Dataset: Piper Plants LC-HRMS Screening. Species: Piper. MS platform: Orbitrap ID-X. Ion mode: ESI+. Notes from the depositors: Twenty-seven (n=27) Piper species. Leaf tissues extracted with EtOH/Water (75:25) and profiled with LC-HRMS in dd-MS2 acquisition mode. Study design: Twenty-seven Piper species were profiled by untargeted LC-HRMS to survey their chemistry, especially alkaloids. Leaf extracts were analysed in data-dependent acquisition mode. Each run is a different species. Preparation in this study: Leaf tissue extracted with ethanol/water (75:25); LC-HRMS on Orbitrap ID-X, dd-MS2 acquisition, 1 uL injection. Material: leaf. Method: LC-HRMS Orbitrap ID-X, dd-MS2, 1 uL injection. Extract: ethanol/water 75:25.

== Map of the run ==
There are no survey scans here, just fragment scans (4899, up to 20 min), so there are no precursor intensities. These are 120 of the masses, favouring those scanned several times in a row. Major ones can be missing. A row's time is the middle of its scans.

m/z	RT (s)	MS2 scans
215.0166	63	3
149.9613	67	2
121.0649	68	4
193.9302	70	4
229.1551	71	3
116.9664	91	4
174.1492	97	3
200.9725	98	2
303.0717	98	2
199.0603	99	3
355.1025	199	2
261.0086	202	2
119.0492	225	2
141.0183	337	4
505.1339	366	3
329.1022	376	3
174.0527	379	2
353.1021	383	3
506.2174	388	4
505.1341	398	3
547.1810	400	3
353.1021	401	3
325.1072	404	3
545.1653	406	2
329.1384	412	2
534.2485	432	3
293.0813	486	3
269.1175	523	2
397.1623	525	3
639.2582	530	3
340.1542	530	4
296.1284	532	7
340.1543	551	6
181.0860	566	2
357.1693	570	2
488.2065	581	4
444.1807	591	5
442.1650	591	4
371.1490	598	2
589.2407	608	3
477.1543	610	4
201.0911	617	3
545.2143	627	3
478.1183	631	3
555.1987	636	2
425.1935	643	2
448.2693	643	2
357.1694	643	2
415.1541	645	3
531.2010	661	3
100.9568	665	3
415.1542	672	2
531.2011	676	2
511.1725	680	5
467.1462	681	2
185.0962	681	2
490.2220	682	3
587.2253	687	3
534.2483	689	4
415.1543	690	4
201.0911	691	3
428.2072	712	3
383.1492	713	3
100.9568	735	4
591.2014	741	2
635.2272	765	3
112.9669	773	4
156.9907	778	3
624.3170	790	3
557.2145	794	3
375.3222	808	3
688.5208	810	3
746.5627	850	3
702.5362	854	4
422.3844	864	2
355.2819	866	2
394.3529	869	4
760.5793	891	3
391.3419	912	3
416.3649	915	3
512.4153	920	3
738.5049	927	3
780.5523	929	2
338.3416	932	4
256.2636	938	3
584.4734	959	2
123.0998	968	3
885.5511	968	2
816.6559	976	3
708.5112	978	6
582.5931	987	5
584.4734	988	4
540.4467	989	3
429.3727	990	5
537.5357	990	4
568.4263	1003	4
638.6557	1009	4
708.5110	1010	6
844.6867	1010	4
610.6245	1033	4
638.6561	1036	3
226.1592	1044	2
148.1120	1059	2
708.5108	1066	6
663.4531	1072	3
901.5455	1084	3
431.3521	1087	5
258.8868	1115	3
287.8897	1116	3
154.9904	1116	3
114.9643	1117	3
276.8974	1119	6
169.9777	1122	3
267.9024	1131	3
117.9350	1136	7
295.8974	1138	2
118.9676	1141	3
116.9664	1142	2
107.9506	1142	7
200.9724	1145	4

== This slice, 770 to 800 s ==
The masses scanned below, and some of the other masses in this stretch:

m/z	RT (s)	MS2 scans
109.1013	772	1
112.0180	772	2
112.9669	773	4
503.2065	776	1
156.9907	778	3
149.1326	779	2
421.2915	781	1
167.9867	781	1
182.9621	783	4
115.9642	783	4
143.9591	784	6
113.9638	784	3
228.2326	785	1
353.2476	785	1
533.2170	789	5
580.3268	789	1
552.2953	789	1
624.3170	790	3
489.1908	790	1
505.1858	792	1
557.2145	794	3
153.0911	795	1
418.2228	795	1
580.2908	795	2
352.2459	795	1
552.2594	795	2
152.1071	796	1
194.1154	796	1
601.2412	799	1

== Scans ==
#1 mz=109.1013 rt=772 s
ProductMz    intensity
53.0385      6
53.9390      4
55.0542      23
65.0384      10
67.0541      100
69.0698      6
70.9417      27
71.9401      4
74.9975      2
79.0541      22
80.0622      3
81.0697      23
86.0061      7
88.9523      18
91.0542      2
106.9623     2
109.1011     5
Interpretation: Ion formula C8H13+; adduct and structure open.
Peak assignments:
m/z 53.0385 C4H5+ (loss of C4H8)
m/z 55.0542 C4H7+ (loss of C4H6)
m/z 65.0384 C5H5+ (loss of C3H8)
m/z 67.0541 C5H7+ (loss of C3H6)
m/z 69.0698 C5H9+ (loss of C3H4)
m/z 79.0541 C6H7+ (loss of C2H6)
m/z 81.0697 C6H9+ (loss of C2H4)
m/z 109.1011 C8H13+ precursor

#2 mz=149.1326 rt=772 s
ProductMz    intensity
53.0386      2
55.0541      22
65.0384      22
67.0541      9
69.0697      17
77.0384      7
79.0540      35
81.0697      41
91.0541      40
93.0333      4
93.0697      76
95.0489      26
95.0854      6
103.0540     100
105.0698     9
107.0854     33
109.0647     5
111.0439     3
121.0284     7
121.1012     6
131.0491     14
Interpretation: Ion formula C11H17+; adduct and structure open.
Peak assignments:
m/z 55.0541 C4H7+ (loss of C7H10)
m/z 65.0384 C5H5+ (loss of C6H12)
m/z 67.0541 C5H7+ (loss of C6H10)
m/z 69.0697 C5H9+ (loss of C6H8)
m/z 77.0384 C6H5+ (loss of C5H12)
m/z 79.0540 C6H7+ (loss of C5H10)
m/z 81.0697 C6H9+ (loss of C5H8)
m/z 91.0541 C7H7+ (loss of C4H10)
m/z 93.0697 C7H9+ (loss of C4H8)
m/z 95.0854 C7H11+ (loss of C4H6)
m/z 105.0698 C8H9+ (loss of C3H8)
m/z 107.0854 C8H11+ (loss of C3H6)
m/z 121.1012 C9H13+ (loss of C2H4)

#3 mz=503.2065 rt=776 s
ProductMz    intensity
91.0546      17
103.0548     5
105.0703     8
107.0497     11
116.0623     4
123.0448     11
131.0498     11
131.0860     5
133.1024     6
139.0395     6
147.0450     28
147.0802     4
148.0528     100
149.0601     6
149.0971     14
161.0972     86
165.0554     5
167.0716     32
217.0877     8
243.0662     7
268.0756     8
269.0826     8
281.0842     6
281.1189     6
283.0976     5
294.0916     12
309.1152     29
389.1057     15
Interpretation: Fragments with one fitting formula: 105.0703 C8H9+, 91.0546 C7H7+.

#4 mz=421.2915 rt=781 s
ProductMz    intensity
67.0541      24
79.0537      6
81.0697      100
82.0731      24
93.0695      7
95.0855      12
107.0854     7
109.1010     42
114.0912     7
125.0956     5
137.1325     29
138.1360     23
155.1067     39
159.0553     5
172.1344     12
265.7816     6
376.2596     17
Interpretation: Fragments with one fitting formula: 155.1067 C9H15O2+, 137.1325 C10H17+, 114.0912 C6H12NO+, 109.1010 C8H13+, 107.0854 C8H11+, 95.0855 C7H11+, 93.0695 C7H9+, 81.0697 C6H9+, 79.0537 C6H7+, 67.0541 C5H7+. Tentative formulas, best first: C20H41N2O7+, score 0.12.

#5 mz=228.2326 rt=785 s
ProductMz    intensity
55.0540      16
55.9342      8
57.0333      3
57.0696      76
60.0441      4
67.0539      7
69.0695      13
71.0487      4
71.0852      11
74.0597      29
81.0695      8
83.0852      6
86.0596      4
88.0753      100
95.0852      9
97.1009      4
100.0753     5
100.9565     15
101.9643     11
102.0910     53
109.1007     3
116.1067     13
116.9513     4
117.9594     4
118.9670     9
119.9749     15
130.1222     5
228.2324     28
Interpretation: Tetradecanamide, CCCCCCCCCCCCCC(N)=O or a close isomer (C14H29NO, [M+H]+).
Peak assignments:
m/z 55.0540 C4H7+ (loss of C10H23NO)
m/z 57.0696 C4H9+ (loss of C10H21NO)
m/z 67.0539 C5H7+
m/z 69.0695 C5H9+ (loss of C9H21NO)
m/z 71.0487 C4H7O+ (loss of C10H23N)
m/z 71.0852 C5H11+ (loss of C9H19NO)
m/z 74.0597 C3H8NO+ (loss of C11H22)
m/z 81.0695 C6H9+
m/z 83.0852 C6H11+ (loss of C8H19NO)
m/z 88.0753 C4H10NO+ (loss of C10H20)
m/z 95.0852 C7H11+
m/z 100.0753 C5H10NO+ (loss of C9H20)
m/z 102.0910 C5H12NO+ (loss of C9H18)
m/z 116.1067 C6H14NO+ (loss of C8H16)
m/z 130.1222 C7H16NO+ (loss of C7H14)
m/z 228.2324 C14H30NO+ precursor

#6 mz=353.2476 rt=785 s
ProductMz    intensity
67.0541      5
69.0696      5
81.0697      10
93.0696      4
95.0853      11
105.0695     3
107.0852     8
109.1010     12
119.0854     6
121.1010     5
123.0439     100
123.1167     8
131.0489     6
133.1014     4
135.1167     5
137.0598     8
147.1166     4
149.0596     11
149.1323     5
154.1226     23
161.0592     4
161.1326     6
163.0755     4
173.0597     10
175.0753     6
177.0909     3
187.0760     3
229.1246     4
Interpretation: Ion formula C24H33O2+; adduct and structure open.
Peak assignments:
m/z 67.0541 C5H7+
m/z 69.0696 C5H9+
m/z 81.0697 C6H9+
m/z 93.0696 C7H9+
m/z 95.0853 C7H11+
m/z 107.0852 C8H11+
m/z 109.1010 C8H13+
m/z 119.0854 C9H11+
m/z 121.1010 C9H13+
m/z 123.0439 C7H7O2+
m/z 123.1167 C9H15+
m/z 131.0489 C9H7O+
m/z 133.1014 C10H13+
m/z 135.1167 C10H15+
m/z 137.0598 C8H9O2+
m/z 147.1166 C11H15+
m/z 149.0596 C9H9O2+
m/z 149.1323 C11H17+
m/z 161.1326 C12H17+ (loss of C12H16O2)
m/z 173.0597 C11H9O2+ (loss of C13H24)
m/z 175.0753 C11H11O2+ (loss of C13H22)

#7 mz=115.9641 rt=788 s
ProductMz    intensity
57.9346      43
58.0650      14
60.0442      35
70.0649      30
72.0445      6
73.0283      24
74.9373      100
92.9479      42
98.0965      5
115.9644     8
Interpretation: Probably not a sample metabolite as such: nickel adduct ion, NiC2H4NO+.

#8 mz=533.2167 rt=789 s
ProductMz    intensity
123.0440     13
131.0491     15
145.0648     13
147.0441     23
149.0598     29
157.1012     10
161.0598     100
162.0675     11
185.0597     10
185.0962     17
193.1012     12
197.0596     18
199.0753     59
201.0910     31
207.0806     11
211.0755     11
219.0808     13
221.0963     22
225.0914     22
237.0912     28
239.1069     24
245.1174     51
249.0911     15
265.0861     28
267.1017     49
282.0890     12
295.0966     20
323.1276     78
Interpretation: Best ion formula, uncertain: C31H33O8+.
Peak assignments:
m/z 123.0440 C7H7O2+
m/z 131.0491 C9H7O+
m/z 145.0648 C10H9O+
m/z 147.0441 C9H7O2+
m/z 149.0598 C9H9O2+
m/z 157.1012 C12H13+
m/z 161.0598 C10H9O2+
m/z 162.0675 C10H10O2+•
m/z 185.0597 C12H9O2+
m/z 185.0962 C13H13O+
m/z 193.1012 C15H13+
m/z 197.0596 C13H9O2+
m/z 199.0753 C13H11O2+
m/z 201.0910 C13H13O2+
m/z 207.0806 C15H11O+
m/z 211.0755 C14H11O2+
m/z 219.0808 C16H11O+
m/z 221.0963 C16H13O+
m/z 225.0914 C15H13O2+
m/z 237.0912 C16H13O2+
m/z 239.1069 C16H15O2+
m/z 245.1174 C15H17O3+
m/z 249.0911 C17H13O2+
m/z 265.0861 C17H13O3+
m/z 267.1017 C17H15O3+
m/z 282.0890 C17H14O4+•
m/z 295.0966 C18H15O4+
m/z 323.1276 C20H19O4+

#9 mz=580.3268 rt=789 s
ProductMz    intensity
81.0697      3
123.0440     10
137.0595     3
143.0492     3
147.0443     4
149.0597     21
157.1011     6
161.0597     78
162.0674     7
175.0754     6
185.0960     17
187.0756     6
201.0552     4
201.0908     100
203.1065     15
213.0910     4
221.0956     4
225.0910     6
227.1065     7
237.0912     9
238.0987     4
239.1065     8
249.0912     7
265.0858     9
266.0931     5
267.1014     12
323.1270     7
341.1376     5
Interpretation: Best ion formula, uncertain: C34H46NO7+.
Peak assignments:
m/z 123.0440 C7H7O2+
m/z 147.0443 C9H7O2+
m/z 149.0597 C9H9O2+
m/z 157.1011 C12H13+
m/z 161.0597 C10H9O2+
m/z 175.0754 C11H11O2+
m/z 185.0960 C13H13O+
m/z 187.0756 C12H11O2+
m/z 201.0908 C13H13O2+
m/z 203.1065 C13H15O2+
m/z 213.0910 C14H13O2+
m/z 225.0910 C15H13O2+
m/z 227.1065 C15H15O2+
m/z 237.0912 C16H13O2+
m/z 239.1065 C16H15O2+
m/z 249.0912 C17H13O2+
m/z 265.0858 C17H13O3+
m/z 267.1014 C17H15O3+
m/z 323.1270 C20H19O4+
m/z 341.1376 C20H21O5+

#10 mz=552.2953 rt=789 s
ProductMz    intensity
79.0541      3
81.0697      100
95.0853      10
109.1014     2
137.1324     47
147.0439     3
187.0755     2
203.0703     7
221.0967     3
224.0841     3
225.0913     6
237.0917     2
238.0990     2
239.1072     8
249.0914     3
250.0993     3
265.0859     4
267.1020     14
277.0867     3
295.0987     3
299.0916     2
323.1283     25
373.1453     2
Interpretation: Fragments with one fitting formula: 137.1324 C10H17+, 95.0853 C7H11+, 81.0697 C6H9+.

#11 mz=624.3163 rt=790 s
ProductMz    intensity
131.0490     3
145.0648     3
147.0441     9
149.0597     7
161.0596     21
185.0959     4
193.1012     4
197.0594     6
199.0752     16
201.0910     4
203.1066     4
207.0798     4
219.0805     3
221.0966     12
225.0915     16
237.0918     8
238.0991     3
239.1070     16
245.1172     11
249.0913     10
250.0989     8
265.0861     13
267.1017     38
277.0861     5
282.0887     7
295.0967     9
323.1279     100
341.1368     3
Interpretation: Ion formula C35H46NO9+; adduct and structure open.
Peak assignments:
m/z 147.0441 C9H7O2+
m/z 149.0597 C9H9O2+
m/z 161.0596 C10H9O2+
m/z 185.0959 C13H13O+
m/z 193.1012 C15H13+
m/z 197.0594 C13H9O2+
m/z 199.0752 C13H11O2+
m/z 221.0966 C16H13O+
m/z 225.0915 C15H13O2+
m/z 239.1070 C16H15O2+
m/z 245.1172 C15H17O3+
m/z 249.0913 C17H13O2+
m/z 265.0861 C17H13O3+
m/z 267.1017 C17H15O3+
m/z 277.0861 C18H13O3+
m/z 295.0967 C18H15O4+
m/z 323.1279 C20H19O4+

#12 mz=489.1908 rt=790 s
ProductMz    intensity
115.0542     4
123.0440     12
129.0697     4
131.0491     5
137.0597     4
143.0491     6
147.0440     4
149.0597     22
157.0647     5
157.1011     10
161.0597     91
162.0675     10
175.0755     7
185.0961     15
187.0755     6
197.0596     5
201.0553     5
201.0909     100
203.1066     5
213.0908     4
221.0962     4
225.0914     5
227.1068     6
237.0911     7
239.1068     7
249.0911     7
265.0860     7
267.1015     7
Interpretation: Best ion formula, uncertain: C29H29O7+.
Peak assignments:
m/z 115.0542 C9H7+
m/z 123.0440 C7H7O2+
m/z 129.0697 C10H9+
m/z 131.0491 C9H7O+
m/z 137.0597 C8H9O2+
m/z 143.0491 C10H7O+
m/z 147.0440 C9H7O2+
m/z 149.0597 C9H9O2+
m/z 157.0647 C11H9O+
m/z 157.1011 C12H13+
m/z 161.0597 C10H9O2+
m/z 162.0675 C10H10O2+•
m/z 175.0755 C11H11O2+
m/z 185.0961 C13H13O+
m/z 187.0755 C12H11O2+
m/z 197.0596 C13H9O2+
m/z 201.0553 C12H9O3+
m/z 201.0909 C13H13O2+
m/z 203.1066 C13H15O2+
m/z 213.0908 C14H13O2+
m/z 221.0962 C16H13O+
m/z 225.0914 C15H13O2+
m/z 227.1068 C15H15O2+
m/z 237.0911 C16H13O2+
m/z 239.1068 C16H15O2+
m/z 249.0911 C17H13O2+
m/z 265.0860 C17H13O3+
m/z 267.1015 C17H15O3+

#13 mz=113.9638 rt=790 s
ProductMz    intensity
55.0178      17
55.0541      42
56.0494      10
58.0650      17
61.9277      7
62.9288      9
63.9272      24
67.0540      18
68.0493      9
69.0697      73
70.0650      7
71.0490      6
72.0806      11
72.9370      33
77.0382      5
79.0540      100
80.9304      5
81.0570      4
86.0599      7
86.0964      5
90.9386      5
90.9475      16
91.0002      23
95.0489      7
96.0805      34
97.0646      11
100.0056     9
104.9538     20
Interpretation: No confident match or formula.

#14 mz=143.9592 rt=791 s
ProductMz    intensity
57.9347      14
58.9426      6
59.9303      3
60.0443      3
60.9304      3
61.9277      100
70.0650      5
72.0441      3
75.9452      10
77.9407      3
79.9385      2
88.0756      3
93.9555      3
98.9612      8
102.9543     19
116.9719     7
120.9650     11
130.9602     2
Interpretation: Likely inorganic or metal-containing ion.

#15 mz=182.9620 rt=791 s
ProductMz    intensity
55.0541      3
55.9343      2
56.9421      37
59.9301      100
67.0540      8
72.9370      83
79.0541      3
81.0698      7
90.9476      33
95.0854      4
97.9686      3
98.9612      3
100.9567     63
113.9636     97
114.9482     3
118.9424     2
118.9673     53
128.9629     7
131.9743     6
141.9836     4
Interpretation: Likely inorganic or metal-containing ion.

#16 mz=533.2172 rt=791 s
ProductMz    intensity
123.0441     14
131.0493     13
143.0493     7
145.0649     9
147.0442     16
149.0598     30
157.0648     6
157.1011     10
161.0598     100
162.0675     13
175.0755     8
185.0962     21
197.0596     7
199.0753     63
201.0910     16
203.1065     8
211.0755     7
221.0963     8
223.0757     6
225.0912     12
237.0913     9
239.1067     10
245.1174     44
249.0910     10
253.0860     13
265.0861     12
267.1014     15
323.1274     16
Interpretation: Best ion formula, uncertain: C31H33O8+.
Peak assignments:
m/z 123.0441 C7H7O2+
m/z 131.0493 C9H7O+
m/z 143.0493 C10H7O+
m/z 145.0649 C10H9O+
m/z 147.0442 C9H7O2+
m/z 149.0598 C9H9O2+
m/z 157.0648 C11H9O+
m/z 157.1011 C12H13+
m/z 161.0598 C10H9O2+
m/z 162.0675 C10H10O2+•
m/z 175.0755 C11H11O2+
m/z 185.0962 C13H13O+
m/z 197.0596 C13H9O2+
m/z 199.0753 C13H11O2+
m/z 201.0910 C13H13O2+
m/z 203.1065 C13H15O2+
m/z 211.0755 C14H11O2+
m/z 221.0963 C16H13O+
m/z 223.0757 C15H11O2+
m/z 225.0912 C15H13O2+
m/z 237.0913 C16H13O2+
m/z 239.1067 C16H15O2+
m/z 245.1174 C15H17O3+
m/z 249.0910 C17H13O2+
m/z 253.0860 C16H13O3+
m/z 265.0861 C17H13O3+
m/z 267.1014 C17H15O3+
m/z 323.1274 C20H19O4+

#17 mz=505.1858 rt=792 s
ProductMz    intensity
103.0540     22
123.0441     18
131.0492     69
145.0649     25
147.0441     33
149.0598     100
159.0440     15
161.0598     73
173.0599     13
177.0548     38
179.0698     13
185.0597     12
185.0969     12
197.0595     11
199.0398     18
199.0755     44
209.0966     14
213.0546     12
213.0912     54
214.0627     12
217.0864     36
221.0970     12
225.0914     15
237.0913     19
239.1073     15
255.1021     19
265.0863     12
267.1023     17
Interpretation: Best ion formula, uncertain: C29H29O8+.
Peak assignments:
m/z 103.0540 C8H7+
m/z 123.0441 C7H7O2+
m/z 131.0492 C9H7O+
m/z 145.0649 C10H9O+
m/z 147.0441 C9H7O2+
m/z 149.0598 C9H9O2+
m/z 159.0440 C10H7O2+
m/z 161.0598 C10H9O2+
m/z 173.0599 C11H9O2+
m/z 177.0548 C10H9O3+
m/z 179.0698 C10H11O3+
m/z 185.0597 C12H9O2+
m/z 197.0595 C13H9O2+
m/z 199.0755 C13H11O2+
m/z 209.0966 C15H13O+
m/z 213.0546 C13H9O3+
m/z 213.0912 C14H13O2+
m/z 214.0627 C13H10O3+•
m/z 217.0864 C13H13O3+
m/z 225.0914 C15H13O2+
m/z 237.0913 C16H13O2+
m/z 239.1073 C16H15O2+
m/z 255.1021 C16H15O3+
m/z 265.0863 C17H13O3+

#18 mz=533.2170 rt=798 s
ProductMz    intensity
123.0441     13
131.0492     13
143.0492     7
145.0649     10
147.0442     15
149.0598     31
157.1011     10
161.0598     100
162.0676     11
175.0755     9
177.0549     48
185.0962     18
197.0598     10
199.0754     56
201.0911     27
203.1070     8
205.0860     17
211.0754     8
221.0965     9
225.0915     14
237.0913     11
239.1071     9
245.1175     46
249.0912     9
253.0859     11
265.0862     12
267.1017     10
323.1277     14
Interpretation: Best ion formula, uncertain: C31H33O8+.
Peak assignments:
m/z 123.0441 C7H7O2+
m/z 131.0492 C9H7O+
m/z 143.0492 C10H7O+
m/z 145.0649 C10H9O+
m/z 147.0442 C9H7O2+
m/z 149.0598 C9H9O2+
m/z 157.1011 C12H13+
m/z 161.0598 C10H9O2+
m/z 162.0676 C10H10O2+•
m/z 175.0755 C11H11O2+
m/z 177.0549 C10H9O3+
m/z 185.0962 C13H13O+
m/z 197.0598 C13H9O2+
m/z 199.0754 C13H11O2+
m/z 201.0911 C13H13O2+
m/z 203.1070 C13H15O2+
m/z 205.0860 C12H13O3+
m/z 211.0754 C14H11O2+
m/z 221.0965 C16H13O+
m/z 225.0915 C15H13O2+
m/z 237.0913 C16H13O2+
m/z 239.1071 C16H15O2+
m/z 245.1175 C15H17O3+
m/z 249.0912 C17H13O2+
m/z 253.0859 C16H13O3+
m/z 265.0862 C17H13O3+
m/z 267.1017 C17H15O3+
m/z 323.1277 C20H19O4+

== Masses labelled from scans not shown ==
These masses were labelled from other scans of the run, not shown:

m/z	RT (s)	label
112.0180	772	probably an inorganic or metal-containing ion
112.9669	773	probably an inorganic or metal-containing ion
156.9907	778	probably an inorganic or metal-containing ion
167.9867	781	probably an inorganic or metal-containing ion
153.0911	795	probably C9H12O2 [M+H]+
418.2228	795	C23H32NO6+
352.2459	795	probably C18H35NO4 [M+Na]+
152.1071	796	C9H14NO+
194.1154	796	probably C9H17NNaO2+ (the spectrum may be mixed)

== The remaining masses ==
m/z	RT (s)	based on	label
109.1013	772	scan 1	C8H13+
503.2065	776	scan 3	unlabelled
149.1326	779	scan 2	C11H17+
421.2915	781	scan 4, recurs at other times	unlabelled (perhaps background, or a peak's tail)
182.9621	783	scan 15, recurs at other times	probably an inorganic or metal-containing ion (perhaps background, or a peak's tail)
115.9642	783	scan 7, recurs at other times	probably a nickel adduct ion (perhaps background, or a peak's tail)
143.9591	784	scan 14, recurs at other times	probably an inorganic or metal-containing ion (perhaps background, or a peak's tail)
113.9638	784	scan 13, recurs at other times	unlabelled (perhaps background, or a peak's tail)
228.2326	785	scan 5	Tetradecanamide or an isomer, C14H29NO [M+H]+, usually a lab contaminant
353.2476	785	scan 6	C24H33O2+
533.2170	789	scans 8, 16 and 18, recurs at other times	tentatively C31H33O8+ (perhaps background, or a peak's tail)
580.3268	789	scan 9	tentatively C34H46NO7+
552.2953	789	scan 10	unlabelled
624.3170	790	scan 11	C35H46NO9+
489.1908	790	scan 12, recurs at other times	tentatively C29H29O7+ (perhaps background, or a peak's tail)
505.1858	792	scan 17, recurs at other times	tentatively C29H29O8+ (perhaps background, or a peak's tail)
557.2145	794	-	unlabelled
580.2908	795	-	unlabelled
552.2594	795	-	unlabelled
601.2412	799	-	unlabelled